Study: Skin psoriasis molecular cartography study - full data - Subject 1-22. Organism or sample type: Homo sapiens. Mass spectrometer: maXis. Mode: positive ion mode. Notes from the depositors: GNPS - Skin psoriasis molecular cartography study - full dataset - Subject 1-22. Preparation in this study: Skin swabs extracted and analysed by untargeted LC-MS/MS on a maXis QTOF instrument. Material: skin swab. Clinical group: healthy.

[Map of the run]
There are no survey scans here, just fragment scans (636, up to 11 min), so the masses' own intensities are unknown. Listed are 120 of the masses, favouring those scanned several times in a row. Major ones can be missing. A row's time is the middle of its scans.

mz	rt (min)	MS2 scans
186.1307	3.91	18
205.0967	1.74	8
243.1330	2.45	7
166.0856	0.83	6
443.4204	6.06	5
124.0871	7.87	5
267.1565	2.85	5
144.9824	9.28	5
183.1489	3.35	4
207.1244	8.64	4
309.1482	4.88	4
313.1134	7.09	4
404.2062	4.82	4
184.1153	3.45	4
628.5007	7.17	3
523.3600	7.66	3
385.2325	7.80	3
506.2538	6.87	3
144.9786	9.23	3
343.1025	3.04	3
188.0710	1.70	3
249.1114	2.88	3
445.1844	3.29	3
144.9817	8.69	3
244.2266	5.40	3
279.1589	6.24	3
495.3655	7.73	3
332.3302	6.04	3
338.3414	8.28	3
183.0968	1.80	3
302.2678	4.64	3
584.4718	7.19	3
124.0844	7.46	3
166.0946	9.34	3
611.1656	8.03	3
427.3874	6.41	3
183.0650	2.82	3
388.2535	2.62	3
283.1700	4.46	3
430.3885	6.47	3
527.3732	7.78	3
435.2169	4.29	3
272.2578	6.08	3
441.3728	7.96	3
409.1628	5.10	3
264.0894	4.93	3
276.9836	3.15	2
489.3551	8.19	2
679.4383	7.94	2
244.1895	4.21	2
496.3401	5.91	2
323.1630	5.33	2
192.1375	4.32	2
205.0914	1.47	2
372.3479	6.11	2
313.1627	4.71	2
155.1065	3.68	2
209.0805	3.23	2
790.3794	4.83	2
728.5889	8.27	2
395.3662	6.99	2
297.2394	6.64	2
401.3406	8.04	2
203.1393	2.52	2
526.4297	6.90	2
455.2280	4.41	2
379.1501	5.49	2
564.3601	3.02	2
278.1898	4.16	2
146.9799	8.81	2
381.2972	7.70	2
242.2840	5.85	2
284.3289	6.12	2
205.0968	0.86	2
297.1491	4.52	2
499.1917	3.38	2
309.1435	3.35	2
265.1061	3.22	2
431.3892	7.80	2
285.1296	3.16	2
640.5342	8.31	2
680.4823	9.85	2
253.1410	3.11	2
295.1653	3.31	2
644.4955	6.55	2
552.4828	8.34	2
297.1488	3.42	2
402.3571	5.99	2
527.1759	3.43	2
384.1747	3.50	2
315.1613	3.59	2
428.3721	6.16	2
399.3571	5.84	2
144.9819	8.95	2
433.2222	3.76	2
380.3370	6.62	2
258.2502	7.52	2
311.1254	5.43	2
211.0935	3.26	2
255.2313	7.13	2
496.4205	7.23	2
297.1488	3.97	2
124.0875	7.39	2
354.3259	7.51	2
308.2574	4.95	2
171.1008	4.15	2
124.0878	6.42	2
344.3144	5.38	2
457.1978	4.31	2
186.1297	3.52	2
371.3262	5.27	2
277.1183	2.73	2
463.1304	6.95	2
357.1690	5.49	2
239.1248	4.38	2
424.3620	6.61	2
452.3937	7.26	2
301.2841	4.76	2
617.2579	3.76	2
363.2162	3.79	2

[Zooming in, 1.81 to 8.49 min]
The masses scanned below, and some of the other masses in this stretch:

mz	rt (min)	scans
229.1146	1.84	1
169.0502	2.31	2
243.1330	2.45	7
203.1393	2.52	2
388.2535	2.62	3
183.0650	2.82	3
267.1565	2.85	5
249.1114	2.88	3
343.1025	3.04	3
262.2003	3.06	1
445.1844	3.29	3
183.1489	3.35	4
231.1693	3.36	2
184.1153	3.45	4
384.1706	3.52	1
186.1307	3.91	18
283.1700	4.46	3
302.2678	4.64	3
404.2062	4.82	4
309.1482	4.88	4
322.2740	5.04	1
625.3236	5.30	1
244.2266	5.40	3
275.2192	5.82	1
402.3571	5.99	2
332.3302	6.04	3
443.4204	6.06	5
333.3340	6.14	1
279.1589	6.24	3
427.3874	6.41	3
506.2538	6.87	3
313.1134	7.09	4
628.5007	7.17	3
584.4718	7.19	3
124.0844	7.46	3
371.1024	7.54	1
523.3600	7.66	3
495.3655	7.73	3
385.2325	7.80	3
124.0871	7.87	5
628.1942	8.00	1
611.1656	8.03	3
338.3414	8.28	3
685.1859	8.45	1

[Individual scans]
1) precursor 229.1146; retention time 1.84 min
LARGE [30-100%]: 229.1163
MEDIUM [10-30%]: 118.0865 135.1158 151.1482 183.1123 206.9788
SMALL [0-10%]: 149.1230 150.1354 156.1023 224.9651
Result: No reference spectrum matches. No confident formula. By mass alone: 151.1482 C11H19+, 118.0865 C5H12NO2+.

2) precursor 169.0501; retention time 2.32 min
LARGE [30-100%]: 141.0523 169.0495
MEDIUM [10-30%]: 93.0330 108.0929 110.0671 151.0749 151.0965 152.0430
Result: Ion formula C8H9O4+; adduct and structure open. This scan alone may not settle the call.

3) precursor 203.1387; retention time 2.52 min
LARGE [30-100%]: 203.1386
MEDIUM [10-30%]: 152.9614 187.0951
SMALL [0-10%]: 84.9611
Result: Best ion formula, uncertain: C9H19N2O3+.

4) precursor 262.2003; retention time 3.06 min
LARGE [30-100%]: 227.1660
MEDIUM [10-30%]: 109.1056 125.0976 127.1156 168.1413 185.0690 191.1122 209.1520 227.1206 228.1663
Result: Ion formula C13H28NO4+; adduct and structure open. This scan alone may not settle the call.

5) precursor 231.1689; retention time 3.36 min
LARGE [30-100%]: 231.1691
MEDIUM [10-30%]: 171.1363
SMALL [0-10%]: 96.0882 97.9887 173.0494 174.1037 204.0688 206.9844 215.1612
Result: Best ion formula, uncertain: C11H23N2O3+. This scan alone may not settle the call.

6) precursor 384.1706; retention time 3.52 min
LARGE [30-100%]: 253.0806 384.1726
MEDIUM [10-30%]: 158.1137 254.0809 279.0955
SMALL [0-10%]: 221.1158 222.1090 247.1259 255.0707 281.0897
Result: Best ion formula, uncertain: C21H23FN3O3+.

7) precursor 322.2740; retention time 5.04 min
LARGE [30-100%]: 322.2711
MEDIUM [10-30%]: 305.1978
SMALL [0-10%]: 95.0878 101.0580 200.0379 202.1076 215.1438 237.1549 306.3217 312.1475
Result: Ion formula C20H36NO2+; adduct and structure open.

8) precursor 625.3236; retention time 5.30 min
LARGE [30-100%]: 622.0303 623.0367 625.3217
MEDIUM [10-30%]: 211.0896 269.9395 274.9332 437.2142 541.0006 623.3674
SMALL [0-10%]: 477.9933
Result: Best ion formula, uncertain: C30H50NaO12+. This scan alone may not settle the call. Much of the strong signal is not assigned to this ion.

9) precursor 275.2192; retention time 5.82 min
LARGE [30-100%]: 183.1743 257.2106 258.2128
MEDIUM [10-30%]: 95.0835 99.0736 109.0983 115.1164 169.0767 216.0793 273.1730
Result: Ion formula C15H31O4+; adduct and structure open. This scan alone may not settle the call.

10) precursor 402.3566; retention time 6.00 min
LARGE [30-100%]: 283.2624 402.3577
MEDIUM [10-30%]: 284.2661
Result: Likely 2-hexadecanoyloxyethyl-bis(2-hydroxyethyl)-methylazanium, CCCCCCCCCCCCCCCC(=O)OCC[N+](C)(CCO)CCO or a close isomer (C23H48NO4, [M]+). (p = 0.70).
Peak assignments: 402.3577 C23H48NO4+ precursor; 283.2624 C18H35O2+

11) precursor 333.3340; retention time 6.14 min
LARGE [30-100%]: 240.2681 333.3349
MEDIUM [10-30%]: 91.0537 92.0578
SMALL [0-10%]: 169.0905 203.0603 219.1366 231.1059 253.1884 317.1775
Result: Likely Benzyl-dimethyl-tetradecylammonium, CCCCCCCCCCCCCC[N+](C)(C)Cc1ccccc1 or a close isomer (C23H42N, [M]+). The selected precursor is its M+1 isotope peak. (p = 0.80)

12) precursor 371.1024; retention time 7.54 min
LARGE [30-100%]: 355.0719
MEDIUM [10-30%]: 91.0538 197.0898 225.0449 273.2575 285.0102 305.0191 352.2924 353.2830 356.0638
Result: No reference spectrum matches. No confident formula. Precursor loses C6H10O4 to 225.0449. By mass alone: 91.0538 C7H7+. Possible markers: 91.0538 (benzyl or tropylium).

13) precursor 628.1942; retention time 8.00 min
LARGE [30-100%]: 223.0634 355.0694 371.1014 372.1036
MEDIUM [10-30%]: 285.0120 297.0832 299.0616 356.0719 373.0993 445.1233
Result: Likely siloxane background ion. (p = 0.95)

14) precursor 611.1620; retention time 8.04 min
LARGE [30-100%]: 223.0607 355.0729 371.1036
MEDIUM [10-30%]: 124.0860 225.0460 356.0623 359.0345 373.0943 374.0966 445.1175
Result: Best ion formula, uncertain: C27H31O16+. Another ion of the same compound would help confirm this.

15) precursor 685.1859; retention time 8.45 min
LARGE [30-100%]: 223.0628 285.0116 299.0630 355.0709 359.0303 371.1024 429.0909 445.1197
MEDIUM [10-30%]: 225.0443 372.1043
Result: Likely siloxane background ion. (p = 0.95)

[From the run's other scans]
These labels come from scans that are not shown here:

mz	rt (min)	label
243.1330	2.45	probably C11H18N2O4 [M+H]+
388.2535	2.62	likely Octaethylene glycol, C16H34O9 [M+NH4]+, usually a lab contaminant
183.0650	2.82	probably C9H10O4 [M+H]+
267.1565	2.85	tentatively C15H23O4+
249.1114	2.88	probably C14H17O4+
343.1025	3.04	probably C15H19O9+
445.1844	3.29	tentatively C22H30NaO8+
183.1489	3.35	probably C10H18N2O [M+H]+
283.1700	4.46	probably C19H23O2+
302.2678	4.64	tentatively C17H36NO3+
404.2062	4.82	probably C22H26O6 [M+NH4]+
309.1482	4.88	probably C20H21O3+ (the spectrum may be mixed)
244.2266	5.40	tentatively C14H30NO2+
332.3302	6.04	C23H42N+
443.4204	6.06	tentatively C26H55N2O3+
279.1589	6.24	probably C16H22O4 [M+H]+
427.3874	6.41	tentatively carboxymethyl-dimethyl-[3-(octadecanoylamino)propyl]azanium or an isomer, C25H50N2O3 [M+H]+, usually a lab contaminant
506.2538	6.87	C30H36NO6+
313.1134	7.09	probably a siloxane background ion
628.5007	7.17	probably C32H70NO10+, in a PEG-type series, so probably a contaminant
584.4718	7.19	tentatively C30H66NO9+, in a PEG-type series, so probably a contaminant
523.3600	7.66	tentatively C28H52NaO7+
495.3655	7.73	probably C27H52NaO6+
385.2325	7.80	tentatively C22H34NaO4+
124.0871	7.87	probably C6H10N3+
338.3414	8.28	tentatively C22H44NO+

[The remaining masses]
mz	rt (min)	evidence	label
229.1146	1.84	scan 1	no label
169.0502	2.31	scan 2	probably C8H9O4+
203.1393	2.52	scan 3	tentatively C9H19N2O3+
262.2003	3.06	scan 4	probably C13H28NO4+
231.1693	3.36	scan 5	tentatively C11H23N2O3+
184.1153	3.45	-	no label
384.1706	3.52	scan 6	tentatively C21H23FN3O3+
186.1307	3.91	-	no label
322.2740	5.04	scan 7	probably C20H36NO2+
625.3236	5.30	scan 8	tentatively C30H50NaO12+ (the spectrum may be mixed)
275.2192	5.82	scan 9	probably C15H31O4+
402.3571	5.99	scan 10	likely 2-hexadecanoyloxyethyl-bis(2-hydroxyethyl)-methylazanium or an isomer, C23H48NO4 [M]+, usually a lab contaminant
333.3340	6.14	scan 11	perhaps an isotope peak of C23H42N+
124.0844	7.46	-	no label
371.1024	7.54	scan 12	no label
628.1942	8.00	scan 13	probably a siloxane background ion
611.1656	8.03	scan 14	tentatively C27H31O16+
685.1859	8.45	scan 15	probably a siloxane background ion